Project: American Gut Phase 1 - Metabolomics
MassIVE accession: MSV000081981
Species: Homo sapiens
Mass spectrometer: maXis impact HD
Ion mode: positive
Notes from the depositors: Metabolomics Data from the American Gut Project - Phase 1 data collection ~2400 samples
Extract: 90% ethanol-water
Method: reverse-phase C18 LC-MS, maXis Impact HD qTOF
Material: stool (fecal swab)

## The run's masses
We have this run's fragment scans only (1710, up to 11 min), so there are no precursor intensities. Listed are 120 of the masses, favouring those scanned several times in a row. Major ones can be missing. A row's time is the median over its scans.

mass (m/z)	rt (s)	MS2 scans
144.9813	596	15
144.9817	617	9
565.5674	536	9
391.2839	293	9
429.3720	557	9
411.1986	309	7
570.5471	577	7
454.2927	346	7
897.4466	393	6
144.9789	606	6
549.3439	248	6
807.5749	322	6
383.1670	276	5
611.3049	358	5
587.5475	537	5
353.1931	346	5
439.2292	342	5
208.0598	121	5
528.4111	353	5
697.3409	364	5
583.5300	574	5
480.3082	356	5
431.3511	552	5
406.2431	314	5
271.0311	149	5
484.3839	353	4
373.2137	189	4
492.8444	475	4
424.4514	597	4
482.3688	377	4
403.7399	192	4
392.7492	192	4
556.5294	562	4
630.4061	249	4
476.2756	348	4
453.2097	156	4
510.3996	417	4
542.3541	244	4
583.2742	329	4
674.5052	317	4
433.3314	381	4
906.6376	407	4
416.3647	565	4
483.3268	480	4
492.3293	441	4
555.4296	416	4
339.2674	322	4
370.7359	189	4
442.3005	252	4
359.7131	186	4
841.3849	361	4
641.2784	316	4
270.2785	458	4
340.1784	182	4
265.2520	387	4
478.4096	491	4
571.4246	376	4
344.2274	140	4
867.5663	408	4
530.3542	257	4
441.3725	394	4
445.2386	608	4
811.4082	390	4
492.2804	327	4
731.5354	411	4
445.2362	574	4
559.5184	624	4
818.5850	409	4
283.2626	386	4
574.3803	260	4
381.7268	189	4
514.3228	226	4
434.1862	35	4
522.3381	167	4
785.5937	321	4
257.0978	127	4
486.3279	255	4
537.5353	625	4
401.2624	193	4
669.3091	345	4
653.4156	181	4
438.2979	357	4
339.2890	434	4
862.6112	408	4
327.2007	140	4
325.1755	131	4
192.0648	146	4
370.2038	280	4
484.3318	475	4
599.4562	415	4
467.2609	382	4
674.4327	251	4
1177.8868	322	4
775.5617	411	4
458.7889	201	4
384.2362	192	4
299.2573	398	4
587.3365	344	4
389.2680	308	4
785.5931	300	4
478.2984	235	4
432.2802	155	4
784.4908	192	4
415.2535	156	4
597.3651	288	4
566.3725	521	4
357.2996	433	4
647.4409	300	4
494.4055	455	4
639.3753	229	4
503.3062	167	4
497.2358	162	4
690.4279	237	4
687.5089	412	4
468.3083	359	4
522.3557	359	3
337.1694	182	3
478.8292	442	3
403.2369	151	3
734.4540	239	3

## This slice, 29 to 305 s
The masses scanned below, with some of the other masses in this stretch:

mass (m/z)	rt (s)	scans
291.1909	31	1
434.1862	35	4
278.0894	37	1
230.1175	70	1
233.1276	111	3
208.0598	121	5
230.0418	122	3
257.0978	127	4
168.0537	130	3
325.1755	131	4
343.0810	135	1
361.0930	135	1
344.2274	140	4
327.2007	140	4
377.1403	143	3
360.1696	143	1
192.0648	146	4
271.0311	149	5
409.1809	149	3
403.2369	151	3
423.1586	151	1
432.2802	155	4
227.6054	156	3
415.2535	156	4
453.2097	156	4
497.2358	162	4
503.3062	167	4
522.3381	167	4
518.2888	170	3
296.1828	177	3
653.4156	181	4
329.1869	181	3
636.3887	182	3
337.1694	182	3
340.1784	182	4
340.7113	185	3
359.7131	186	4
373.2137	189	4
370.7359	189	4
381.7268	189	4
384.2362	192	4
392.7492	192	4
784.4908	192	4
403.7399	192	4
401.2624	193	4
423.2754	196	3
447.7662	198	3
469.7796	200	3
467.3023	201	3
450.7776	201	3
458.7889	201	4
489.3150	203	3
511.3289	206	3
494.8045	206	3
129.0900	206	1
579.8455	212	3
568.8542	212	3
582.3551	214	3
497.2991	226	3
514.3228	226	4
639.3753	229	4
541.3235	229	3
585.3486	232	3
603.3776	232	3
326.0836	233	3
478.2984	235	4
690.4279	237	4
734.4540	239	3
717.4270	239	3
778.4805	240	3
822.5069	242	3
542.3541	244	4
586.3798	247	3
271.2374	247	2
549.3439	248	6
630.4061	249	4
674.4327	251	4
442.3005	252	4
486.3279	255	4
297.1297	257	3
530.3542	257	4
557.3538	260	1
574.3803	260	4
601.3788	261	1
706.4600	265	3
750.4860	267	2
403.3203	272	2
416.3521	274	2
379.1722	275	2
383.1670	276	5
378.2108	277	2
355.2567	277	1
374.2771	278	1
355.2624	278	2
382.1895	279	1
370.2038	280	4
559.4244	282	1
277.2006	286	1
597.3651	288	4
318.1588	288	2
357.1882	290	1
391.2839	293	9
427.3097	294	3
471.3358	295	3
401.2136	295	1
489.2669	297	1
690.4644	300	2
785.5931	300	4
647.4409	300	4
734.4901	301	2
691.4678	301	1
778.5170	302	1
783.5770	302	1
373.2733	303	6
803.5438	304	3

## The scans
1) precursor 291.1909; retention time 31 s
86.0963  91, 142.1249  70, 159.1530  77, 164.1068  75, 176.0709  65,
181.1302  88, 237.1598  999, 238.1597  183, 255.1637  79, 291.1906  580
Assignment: Candidate ion formulas, none certain: C13H27N2O5+ 0.53. The first would be C13H26N2O5 as [M+H]+. Under C13H27N2O5+: assigned product ions: 237.1598 C13H21N2O2+, 164.1068 C10H14NO+, 86.0963 C5H12N+. Precursor loses 3 H2O to 237.1598.

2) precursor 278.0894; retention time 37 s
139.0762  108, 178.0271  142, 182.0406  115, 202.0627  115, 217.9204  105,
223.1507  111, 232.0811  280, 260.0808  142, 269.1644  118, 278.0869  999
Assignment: Best ion formula, uncertain: C11H12N5O4+. This scan alone may not settle the call.

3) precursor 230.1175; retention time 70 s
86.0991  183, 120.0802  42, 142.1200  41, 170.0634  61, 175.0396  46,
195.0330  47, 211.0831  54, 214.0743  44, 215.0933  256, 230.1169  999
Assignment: Best ion formula, uncertain: C14H16NO2+.

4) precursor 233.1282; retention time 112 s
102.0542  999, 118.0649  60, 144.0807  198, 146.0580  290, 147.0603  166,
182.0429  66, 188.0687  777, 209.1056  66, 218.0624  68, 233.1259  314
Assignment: Ion formula C13H17N2O2+; adduct and structure open. This scan alone may not settle the call.

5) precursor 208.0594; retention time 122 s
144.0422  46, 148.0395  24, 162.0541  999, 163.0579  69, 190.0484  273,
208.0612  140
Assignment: Ion C10H10NO4+, likely [M+H]+ of C10H9NO4; structure open.
Structure candidates for C10H9NO4 [M+H]+, most likely first: 2-(6-hydroxy-2-oxo-1,3-dihydroindol-3-yl)acetic acid, O=C(O)CC1C(=O)Nc2cc(O)ccc21 0.08; 2-(7-hydroxy-2-oxo-1,3-dihydroindol-3-yl)acetic acid, O=C(O)CC1C(=O)Nc2c(O)cccc21 0.07; 2-(5-hydroxy-2-oxo-1,3-dihydroindol-3-yl)acetic acid, O=C(O)CC1C(=O)Nc2ccc(O)cc21 (in silico) 0.05; not listed 0.80
Annotated peaks: 162.0541 C9H8NO2+ (loss of CH2O2); 190.0484 C10H8NO3+ (loss of H2O); 208.0612 precursor

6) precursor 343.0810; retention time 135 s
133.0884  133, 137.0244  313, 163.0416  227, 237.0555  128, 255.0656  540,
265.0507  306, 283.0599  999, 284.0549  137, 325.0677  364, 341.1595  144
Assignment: Ion formula C18H15O7+; adduct and structure open.
Annotated peaks: 237.0555 C15H9O3+ (loss of C3H6O4); 255.0656 C15H11O4+ (loss of C3H4O3); 265.0507 C16H9O4+ (loss of C2H6O3); 283.0599 C16H11O5+ (loss of C2H4O2)

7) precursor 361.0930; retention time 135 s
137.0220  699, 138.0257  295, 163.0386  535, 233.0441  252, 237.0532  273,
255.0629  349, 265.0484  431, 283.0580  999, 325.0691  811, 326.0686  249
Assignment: Best ion formula, uncertain: C18H17O8+.

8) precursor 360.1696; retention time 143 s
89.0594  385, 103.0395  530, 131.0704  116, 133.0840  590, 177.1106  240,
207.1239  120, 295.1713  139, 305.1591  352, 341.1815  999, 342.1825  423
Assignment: Small ions: 131.0704 C6H11O3+, 103.0395 C4H7O3+, 89.0594 C4H9O2+. Possible markers: 89.0594 (polyethylene glycol unit).

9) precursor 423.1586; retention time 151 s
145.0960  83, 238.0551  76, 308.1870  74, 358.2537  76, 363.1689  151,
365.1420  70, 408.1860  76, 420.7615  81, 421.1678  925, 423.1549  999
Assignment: Small ions: 145.0960 C6H13N2O2+.

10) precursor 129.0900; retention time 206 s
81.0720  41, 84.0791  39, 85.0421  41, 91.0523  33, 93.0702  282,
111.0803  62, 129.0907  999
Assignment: Precursor loses H2O to 111.0803.

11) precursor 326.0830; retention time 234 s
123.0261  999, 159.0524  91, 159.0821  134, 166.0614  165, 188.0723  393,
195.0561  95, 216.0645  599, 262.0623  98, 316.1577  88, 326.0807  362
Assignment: Best ion formula, uncertain: C18H14ClFN3+. This scan alone may not settle the call. Much of the strong signal is not assigned to this ion.

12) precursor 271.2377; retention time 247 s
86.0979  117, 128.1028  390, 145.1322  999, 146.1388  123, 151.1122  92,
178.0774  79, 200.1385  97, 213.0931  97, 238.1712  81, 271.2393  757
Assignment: Best ion formula, uncertain: C15H31N2O2+.

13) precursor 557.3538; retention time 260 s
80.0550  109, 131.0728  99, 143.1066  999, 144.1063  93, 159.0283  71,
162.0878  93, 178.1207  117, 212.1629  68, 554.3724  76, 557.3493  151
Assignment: Ion formula C26H53O12+; adduct and structure open. This scan alone may not settle the call.
Annotated peaks: 143.1066 C8H15O2+; 159.0283 C6H7O5+; 557.3493 precursor

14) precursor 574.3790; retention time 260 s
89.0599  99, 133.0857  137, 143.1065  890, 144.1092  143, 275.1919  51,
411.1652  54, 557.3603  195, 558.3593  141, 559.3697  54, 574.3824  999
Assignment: Best ion formula, uncertain: C26H56NO12+.
Annotated peaks: 89.0599 C4H9O2+; 133.0857 C6H13O3+; 143.1065 C8H15O2+; 574.3824 precursor

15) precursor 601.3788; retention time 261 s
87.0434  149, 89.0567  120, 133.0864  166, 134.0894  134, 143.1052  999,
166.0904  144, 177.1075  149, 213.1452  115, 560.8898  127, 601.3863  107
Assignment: Best ion formula, uncertain: C28H57O13+. This scan alone may not settle the call.

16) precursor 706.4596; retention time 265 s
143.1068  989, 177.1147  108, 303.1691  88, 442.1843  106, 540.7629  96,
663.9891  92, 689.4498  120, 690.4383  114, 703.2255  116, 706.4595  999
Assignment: Best ion formula, uncertain: C32H68NO15+. This scan alone may not settle the call.
Annotated peaks: 143.1068 C8H15O2+; 177.1147 C11H15NO+•; 706.4595 precursor

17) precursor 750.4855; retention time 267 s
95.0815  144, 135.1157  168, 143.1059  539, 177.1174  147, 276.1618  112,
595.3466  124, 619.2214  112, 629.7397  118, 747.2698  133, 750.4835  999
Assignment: Best ion formula, uncertain: C34H72NO16+. This scan alone may not settle the call.

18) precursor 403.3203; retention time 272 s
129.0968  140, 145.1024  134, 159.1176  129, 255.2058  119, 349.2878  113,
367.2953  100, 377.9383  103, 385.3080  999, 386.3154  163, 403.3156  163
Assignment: Best ion formula, uncertain: C26H43O3+.
Structure candidates for C26H42O3 [M+H]+, most likely first: CC(CCCC(C)(C)O)C1CCC2C(=CC=C3CC(O)CCC3=O)CCCC21C 0.19; CC(CCCC(C)(C)O)C1CCC2C(C=CC3=CC(O)CC(O)C3)=CCCC21C 0.13; C=C(CCC(C)C1CCC2C3C(=O)CC4CC(O)CCC4(C)C3CCC12C)OC 0.04; not listed 0.64
Annotated peaks: 349.2878 C26H37+ (loss of 3 H2O); 385.3080 C26H41O2+ (loss of H2O); 386.3154 C26H42O2+•; 403.3156 precursor

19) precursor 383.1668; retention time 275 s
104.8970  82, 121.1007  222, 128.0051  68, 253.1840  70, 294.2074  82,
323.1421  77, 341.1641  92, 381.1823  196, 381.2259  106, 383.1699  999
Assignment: Small ions: 121.1007 C9H13+.

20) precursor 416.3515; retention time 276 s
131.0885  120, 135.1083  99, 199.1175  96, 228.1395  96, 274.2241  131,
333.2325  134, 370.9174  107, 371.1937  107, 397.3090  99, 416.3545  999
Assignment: Best ion formula, uncertain: C27H46NO2+.

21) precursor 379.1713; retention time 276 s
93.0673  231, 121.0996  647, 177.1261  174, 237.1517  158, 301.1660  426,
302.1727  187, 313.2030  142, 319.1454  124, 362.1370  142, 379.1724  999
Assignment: Best ion formula, uncertain: C18H28NaO7+. This scan alone may not settle the call.

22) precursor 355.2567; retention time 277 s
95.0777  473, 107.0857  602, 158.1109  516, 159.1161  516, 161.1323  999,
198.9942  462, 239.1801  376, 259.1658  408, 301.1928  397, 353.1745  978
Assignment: Small ions: 107.0857 C8H11+.

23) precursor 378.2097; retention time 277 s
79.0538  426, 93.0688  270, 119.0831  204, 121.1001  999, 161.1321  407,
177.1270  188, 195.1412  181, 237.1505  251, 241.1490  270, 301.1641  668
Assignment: Ion C17H32NO8+, likely [M+NH4]+ of C17H28O8; structure open. This scan alone may not settle the call.
Structure candidates for C17H28O8 [M+NH4]+, most likely first: [5-acetyloxy-3,3-bis(2-acetyloxyethyl)pentyl] acetate, CC(=O)OCCC(CCOC(C)=O)(CCOC(C)=O)CCOC(C)=O 0.12; 4,6,8-triacetyloxynonan-2-yl acetate, CC(=O)OC(C)CC(CC(CC(C)OC(C)=O)OC(C)=O)OC(C)=O 0.09; [(2R,3R,4R,5S)-3,4,5-triacetyloxynonan-2-yl] acetate, CCCCC(OC(C)=O)C(OC(C)=O)C(OC(C)=O)C(C)OC(C)=O 0.05; not listed 0.74
Annotated peaks: 79.0538 C6H7+; 93.0688 C7H9+; 121.1001 C9H13+; 161.1321 C12H17+; 177.1270 C12H17O+; 301.1641 C15H25O6+ (loss of C2H7NO2)

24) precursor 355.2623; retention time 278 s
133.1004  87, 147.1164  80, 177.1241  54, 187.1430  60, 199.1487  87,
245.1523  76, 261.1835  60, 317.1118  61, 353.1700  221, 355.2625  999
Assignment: Ion formula C24H35O2+; adduct and structure open. This scan alone may not settle the call.

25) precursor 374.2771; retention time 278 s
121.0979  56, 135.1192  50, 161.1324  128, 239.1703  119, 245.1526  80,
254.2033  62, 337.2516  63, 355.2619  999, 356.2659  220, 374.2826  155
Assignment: Best ion formula, uncertain: C24H37O3+. What was isolated is the M+1 isotope of that ion.

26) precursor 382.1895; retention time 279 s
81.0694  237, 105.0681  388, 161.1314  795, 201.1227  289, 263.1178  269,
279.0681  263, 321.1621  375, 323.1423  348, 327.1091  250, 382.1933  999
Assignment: Small ions: 161.1314 C12H17+, 81.0694 C6H9+.

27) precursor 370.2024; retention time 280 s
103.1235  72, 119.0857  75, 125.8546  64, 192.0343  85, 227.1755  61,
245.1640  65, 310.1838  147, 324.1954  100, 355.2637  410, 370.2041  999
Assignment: Best ion formula, uncertain: C19H32NO4S+. This scan alone may not settle the call.

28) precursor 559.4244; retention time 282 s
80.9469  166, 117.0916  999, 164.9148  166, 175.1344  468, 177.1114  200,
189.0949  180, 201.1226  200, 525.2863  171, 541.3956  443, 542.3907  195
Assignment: Small ions: 117.0916 C6H13O2+.

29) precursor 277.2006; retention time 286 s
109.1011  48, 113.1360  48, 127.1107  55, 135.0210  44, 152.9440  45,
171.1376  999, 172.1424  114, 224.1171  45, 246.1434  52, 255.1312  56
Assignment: Ion C14H29O5+, likely [M+H]+ of C14H28O5; structure open.
Annotated peaks: 109.1011 C8H13+; 127.1107 C8H15O+ (loss of C6H14O4); 171.1376 C10H19O2+ (loss of C4H10O3)

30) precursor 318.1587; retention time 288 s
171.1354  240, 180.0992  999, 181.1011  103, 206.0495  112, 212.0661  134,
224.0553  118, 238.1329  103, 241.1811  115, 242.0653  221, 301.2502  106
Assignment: No confident match or formula.

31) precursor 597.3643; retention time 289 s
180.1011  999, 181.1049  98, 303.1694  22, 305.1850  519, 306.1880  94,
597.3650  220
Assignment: [M+H]+ of C33H48N4O6, probably Stercobilinogen, CCC1C(=O)NC(Cc2[nH]c(Cc3[nH]c(CC4NC(=O)C(C)C4CC)c(C)c3CCC(=O)O)c(CCC(=O)O)c2C)C1C.
Structure candidates for C33H48N4O6 [M+H]+, most likely first: Stercobilinogen, CCC1C(=O)NC(Cc2[nH]c(Cc3[nH]c(CC4NC(=O)C(C)C4CC)c(C)c3CCC(=O)O)c(CCC(=O)O)c2C)C1C 0.72; not listed 0.28
Annotated peaks: 180.1011 C10H14NO2+; 305.1850 C17H25N2O3+; 597.3650 precursor

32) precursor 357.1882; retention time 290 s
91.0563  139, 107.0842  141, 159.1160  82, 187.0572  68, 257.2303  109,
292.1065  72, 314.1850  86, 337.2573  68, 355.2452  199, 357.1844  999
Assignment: Small ions: 159.1160 C12H15+.

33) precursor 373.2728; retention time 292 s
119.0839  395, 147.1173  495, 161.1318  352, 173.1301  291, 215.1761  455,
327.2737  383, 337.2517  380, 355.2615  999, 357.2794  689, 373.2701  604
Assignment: Candidate ion formulas, none certain: C24H37O3+ 0.94. Under C24H37O3+: assigned ions: 355.2615 C24H35O2+, 337.2517 C24H33O+, 161.1318 C12H17+, 147.1173 C11H15+. Precursor loses H2O to 355.2615, 2 H2O to 337.2517.

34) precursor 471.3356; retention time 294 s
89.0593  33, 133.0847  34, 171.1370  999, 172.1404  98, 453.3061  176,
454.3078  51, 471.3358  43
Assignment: Candidate ion formulas, none certain: C24H47N4O3S+ 0.13.

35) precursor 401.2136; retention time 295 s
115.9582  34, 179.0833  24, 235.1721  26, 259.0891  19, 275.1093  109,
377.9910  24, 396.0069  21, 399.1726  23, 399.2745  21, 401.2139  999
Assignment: Ion formula C18H34NaO8+; adduct and structure open. This scan alone may not settle the call.

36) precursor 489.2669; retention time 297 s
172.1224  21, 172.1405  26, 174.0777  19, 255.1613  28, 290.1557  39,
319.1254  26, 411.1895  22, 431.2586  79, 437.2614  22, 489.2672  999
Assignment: Best ion formula, uncertain: C22H42NaO10+. This scan alone may not settle the call.

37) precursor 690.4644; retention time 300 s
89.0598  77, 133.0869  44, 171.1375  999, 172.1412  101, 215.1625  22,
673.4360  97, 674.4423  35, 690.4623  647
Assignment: [M+NH4]+ of C32H64O14, probably CCCCCCCC(=O)OCCOCCOCCOCCOCCOCCOCCOCCOCCOCCOCCOCCO.
Structure candidates for C32H64O14 [M+NH4]+, most likely first: CCCCCCCC(=O)OCCOCCOCCOCCOCCOCCOCCOCCOCCOCCOCCOCCO 0.78; not listed 0.22
Annotated peaks: 89.0598 C4H9O2+ (piece *CCOCCO); 171.1375 C10H19O2+ (piece *CCOC(=O)CCCCCCC); 673.4360 C32H65O14+ (loss of NH3); 690.4623 precursor

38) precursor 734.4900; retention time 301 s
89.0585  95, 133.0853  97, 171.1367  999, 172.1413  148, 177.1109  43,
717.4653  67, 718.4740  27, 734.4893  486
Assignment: [M+NH4]+ of C34H68O15, probably CCCCCCCC(=O)OCCOCCOCCOCCOCCOCCOCCOCCOCCOCCOCCOCCOCCO. Likely class: Fatty Acyls.
Structure candidates for C34H68O15 [M+NH4]+, most likely first: CCCCCCCC(=O)OCCOCCOCCOCCOCCOCCOCCOCCOCCOCCOCCOCCOCCO 0.74; CCCCC(CC)C(=O)OCCOCCOCCOCCOCCOCCOCCOCCOCCOCCOCCOCCOCCO 0.04; not listed 0.22
Annotated peaks: 89.0585 C4H9O2+ (piece *CCOCCO); 133.0853 C6H13O3+ (piece *CCOCCOCCO); 171.1367 C10H19O2+ (piece *CCOC(=O)CCCCCCC); 177.1109 C8H17O4+ (piece *CCOCCOCCOCCO); 717.4653 C34H69O15+ (loss of NH3); 734.4893 precursor

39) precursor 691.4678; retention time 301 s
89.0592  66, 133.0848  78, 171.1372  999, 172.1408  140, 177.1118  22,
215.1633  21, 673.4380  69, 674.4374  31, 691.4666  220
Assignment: [M+NH4]+ of C32H64O14, probably CCCCCCCC(=O)OCCOCCOCCOCCOCCOCCOCCOCCOCCOCCOCCOCCO. What was isolated is the M+1 isotope of that ion.

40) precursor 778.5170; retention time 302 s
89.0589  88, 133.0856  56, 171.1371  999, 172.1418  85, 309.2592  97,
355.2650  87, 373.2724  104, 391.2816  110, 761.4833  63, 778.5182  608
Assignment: Tentatively CCCCCCCC(=O)OCCOCCOCCOCCOCCOCCOCCOCCOCCOCCOCCOCCOCCOCCO (C36H72O16, [M+NH4]+). Likely class: Fatty Acyls.
Structure candidates for C36H72O16 [M+NH4]+, most likely first: CCCCCCCC(=O)OCCOCCOCCOCCOCCOCCOCCOCCOCCOCCOCCOCCOCCOCCO 0.68; CCCCC(CC)C(=O)OCCOCCOCCOCCOCCOCCOCCOCCOCCOCCOCCOCCOCCOCCO 0.04; not listed 0.28
Annotated peaks: 89.0589 C4H9O2+; 133.0856 C6H13O3+; 171.1371 C10H19O2+; 373.2724 C24H37O3+; 391.2816 C24H39O4+; 761.4833 C36H73O16+ (loss of NH3); 778.5182 precursor

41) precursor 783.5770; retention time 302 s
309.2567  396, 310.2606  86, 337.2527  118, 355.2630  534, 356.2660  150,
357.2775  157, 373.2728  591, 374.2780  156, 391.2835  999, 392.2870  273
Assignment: Tentatively CC(CCC(=O)O)C1CCC2C3C(O)CC4CC(OC(=O)CCC(C)C5CCC6C7C(O)CC8CC(O)CCC8(C)C7CC(O)C56C)CCC4(C)C3CCC12C or a related isomer (C48H78O8, [M+H]+). This scan alone may not settle the call.
Structure candidates for C48H78O8 [M+H]+, most likely first: CC(CCC(=O)O)C1CCC2C3C(O)CC4CC(OC(=O)CCC(C)C5CCC6C7C(O)CC8CC(O)CCC8(C)C7CC(O)C56C)CCC4(C)C3CCC12C 0.27; CC(CCC(=O)OC1CCC2(C)C(C1)CC(O)C1C2CC(O)C2(C)C(C(C)CCC(=O)O)CCC12)C1CCC2C3CCC4CC(O)CCC4(C)C3CC(O)C12C 0.07; CC(CCC(=O)OC1CCC2(C)C(C1)CC(O)C1C2CC(O)C2(C)C(C(C)CCC(=O)O)CCC12)C1CCC2C3C(O)CC4CC(O)CCC4(C)C3CCC12C 0.05; not listed 0.61
Annotated peaks: 309.2567 C23H33+; 337.2527 C24H33O+; 355.2630 C24H35O2+; 357.2775 C24H37O2+; 373.2728 C24H37O3+; 391.2835 C24H39O4+

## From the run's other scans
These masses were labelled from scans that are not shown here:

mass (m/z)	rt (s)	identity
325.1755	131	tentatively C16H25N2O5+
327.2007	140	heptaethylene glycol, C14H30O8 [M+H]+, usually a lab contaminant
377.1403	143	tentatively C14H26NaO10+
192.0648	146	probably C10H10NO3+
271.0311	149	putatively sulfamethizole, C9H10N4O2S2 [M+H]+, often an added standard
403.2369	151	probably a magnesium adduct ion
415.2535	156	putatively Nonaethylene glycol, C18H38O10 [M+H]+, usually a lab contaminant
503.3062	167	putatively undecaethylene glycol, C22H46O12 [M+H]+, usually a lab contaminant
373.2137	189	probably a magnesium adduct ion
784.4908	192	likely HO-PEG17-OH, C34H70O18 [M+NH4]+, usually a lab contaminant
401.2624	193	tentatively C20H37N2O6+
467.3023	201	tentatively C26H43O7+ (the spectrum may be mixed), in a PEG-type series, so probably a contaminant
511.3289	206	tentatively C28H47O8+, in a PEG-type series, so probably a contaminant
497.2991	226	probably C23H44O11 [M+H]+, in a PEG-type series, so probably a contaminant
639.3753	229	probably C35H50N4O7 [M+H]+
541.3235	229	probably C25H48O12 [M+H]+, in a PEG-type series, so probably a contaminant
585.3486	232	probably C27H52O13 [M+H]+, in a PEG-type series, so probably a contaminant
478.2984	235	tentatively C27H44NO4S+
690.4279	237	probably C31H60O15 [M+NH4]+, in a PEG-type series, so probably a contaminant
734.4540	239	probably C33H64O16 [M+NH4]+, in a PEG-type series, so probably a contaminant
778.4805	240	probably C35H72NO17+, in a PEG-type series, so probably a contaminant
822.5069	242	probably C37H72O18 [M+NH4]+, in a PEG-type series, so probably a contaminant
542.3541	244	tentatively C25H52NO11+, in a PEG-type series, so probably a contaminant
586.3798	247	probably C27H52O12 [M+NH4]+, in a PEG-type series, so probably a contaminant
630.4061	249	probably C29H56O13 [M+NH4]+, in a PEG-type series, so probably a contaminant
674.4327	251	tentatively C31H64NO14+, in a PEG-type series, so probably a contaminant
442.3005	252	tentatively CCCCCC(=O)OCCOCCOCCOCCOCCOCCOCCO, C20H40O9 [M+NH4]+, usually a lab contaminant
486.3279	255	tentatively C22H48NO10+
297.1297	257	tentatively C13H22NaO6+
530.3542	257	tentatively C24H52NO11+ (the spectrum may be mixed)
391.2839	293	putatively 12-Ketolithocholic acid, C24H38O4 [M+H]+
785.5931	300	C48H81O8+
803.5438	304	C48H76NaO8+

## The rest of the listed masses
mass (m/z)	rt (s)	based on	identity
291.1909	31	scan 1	unassigned
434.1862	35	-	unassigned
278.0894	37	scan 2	tentatively C11H12N5O4+
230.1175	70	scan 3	tentatively C14H16NO2+
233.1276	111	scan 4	probably C13H17N2O2+
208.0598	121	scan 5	probably C10H9NO4 [M+H]+
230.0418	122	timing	probably [M+Na]+ of the molecule that gives 208.0598 (C10H9NO4)
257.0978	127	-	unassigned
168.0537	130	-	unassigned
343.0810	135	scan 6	C18H15O7+
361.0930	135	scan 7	tentatively C18H17O8+
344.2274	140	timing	probably [M+NH4]+ of the molecule that gives 327.2007 (heptaethylene glycol), usually a lab contaminant
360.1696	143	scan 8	unassigned
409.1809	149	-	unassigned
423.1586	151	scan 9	unassigned
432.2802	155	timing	probably [M+NH4]+ of the molecule that gives 415.2535 (putatively Nonaethylene glycol), usually a lab contaminant
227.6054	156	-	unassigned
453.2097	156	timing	probably [M+K]+ of the molecule that gives 415.2535 (putatively Nonaethylene glycol), usually a lab contaminant
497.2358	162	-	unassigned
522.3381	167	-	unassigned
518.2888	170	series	probably an ethoxylated polymer, in a series 44.026 Da apart in neutral mass
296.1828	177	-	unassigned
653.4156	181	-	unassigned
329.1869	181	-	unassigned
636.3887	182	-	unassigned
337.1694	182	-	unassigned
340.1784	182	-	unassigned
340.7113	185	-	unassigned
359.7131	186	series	probably an ethoxylated polymer, in a series 44.026 Da apart in neutral mass
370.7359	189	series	probably an ethoxylated polymer, in a series 44.026 Da apart in neutral mass
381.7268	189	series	probably an ethoxylated polymer, in a series 44.026 Da apart in neutral mass
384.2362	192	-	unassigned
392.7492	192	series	probably an ethoxylated polymer, in a series 44.026 Da apart in neutral mass
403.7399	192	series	probably an ethoxylated polymer, in a series 44.026 Da apart in neutral mass
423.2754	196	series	probably an ethoxylated polymer, in a series 44.026 Da apart in neutral mass
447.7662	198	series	probably an ethoxylated polymer, in a series 44.026 Da apart in neutral mass
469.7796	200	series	probably an ethoxylated polymer, in a series 44.026 Da apart in neutral mass
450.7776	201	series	probably an ethoxylated polymer, in a series 44.026 Da apart in neutral mass
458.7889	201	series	probably an ethoxylated polymer, in a series 44.026 Da apart in neutral mass
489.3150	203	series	probably an ethoxylated polymer, in a series 44.026 Da apart in neutral mass
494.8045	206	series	probably an ethoxylated polymer, in a series 44.026 Da apart in neutral mass
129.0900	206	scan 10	unassigned
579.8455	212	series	probably an ethoxylated polymer, in a series 44.026 Da apart in neutral mass
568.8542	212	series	probably an ethoxylated polymer, in a series 44.026 Da apart in neutral mass
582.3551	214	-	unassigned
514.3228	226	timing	probably [M+NH4]+ of the molecule that gives 497.2991 (C23H44O11), in a PEG-type series, so probably a contaminant
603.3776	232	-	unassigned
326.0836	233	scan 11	tentatively C18H14ClFN3+ (the spectrum may be mixed)
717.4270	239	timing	probably [M+H]+ of the molecule that gives 734.4540 (C33H64O16), in a PEG-type series, so probably a contaminant
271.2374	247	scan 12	tentatively C15H31N2O2+
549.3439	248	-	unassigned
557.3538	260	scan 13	probably C26H53O12+, in a PEG-type series, so probably a contaminant
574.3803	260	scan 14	tentatively C26H56NO12+
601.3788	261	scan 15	tentatively C28H57O13+, in a PEG-type series, so probably a contaminant
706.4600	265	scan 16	tentatively C32H68NO15+
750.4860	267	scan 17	tentatively C34H72NO16+
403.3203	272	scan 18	tentatively C26H43O3+
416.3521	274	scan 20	tentatively C27H46NO2+
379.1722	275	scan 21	tentatively C18H28NaO7+
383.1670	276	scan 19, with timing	probably [M+Na]+ of the molecule that gives 378.2108 (C17H28O8)
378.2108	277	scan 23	probably C17H28O8 [M+NH4]+
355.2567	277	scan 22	unassigned
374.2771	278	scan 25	perhaps an isotope peak of C24H37O3+
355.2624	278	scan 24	probably C24H35O2+
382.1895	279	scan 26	unassigned
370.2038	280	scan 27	tentatively C19H32NO4S+
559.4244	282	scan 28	unassigned
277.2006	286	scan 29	probably C14H28O5 [M+H]+
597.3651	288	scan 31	likely Stercobilinogen, C33H48N4O6 [M+H]+
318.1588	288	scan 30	unassigned
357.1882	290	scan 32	unassigned
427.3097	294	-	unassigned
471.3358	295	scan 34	unassigned
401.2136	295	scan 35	probably C18H34NaO8+
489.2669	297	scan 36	tentatively C22H42NaO10+
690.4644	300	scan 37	likely CCCCCCCC(=O)OCCOCCOCCOCCOCCOCCOCCOCCOCCOCCOCCOCCO, C32H64O14 [M+NH4]+, usually a lab contaminant
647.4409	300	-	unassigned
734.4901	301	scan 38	likely CCCCCCCC(=O)OCCOCCOCCOCCOCCOCCOCCOCCOCCOCCOCCOCCOCCO, C34H68O15 [M+NH4]+, usually a lab contaminant
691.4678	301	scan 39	perhaps an isotope peak of C32H68NO14+
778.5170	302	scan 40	tentatively CCCCCCCC(=O)OCCOCCOCCOCCOCCOCCOCCOCCOCCOCCOCCOCCOCCOCCO, C36H72O16 [M+NH4]+, usually a lab contaminant
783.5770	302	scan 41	tentatively CC(CCC(=O)O)C1CCC2C3C(O)CC4CC(OC(=O)CCC(C)C5CCC6C7C(O)CC8CC(O)CCC8(C)C7CC(O)C56C)CCC4(C)C3CCC12C or an isomer, C48H78O8 [M+H]+
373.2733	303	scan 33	unassigned

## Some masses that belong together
- At 121 s, 2 masses probably come from one molecule, C10H9NO4: 208.0598 [M+H]+ and 230.0418 [M+Na]+.
- At 140 s, 2 masses probably come from one molecule, heptaethylene glycol (C14H30O8), usually a lab contaminant: 327.2007 [M+H]+ and 344.2274 [M+NH4]+.
- At 156 s, 3 masses probably come from one molecule, putatively Nonaethylene glycol (C18H38O10), usually a lab contaminant: 415.2535 [M+H]+, 432.2802 [M+NH4]+ and 453.2097 [M+K]+.
- At 226 s, 2 masses probably come from one molecule, C23H44O11, in a PEG-type series, so probably a contaminant: 497.2991 [M+H]+ and 514.3228 [M+NH4]+.
- At 239 s, 2 masses probably come from one molecule, C33H64O16, in a PEG-type series, so probably a contaminant: 734.4540 [M+NH4]+ and 717.4270 [M+H]+.
- At 277 s, 2 masses probably come from one molecule, C17H28O8: 378.2108 [M+NH4]+ and 383.1670 [M+Na]+.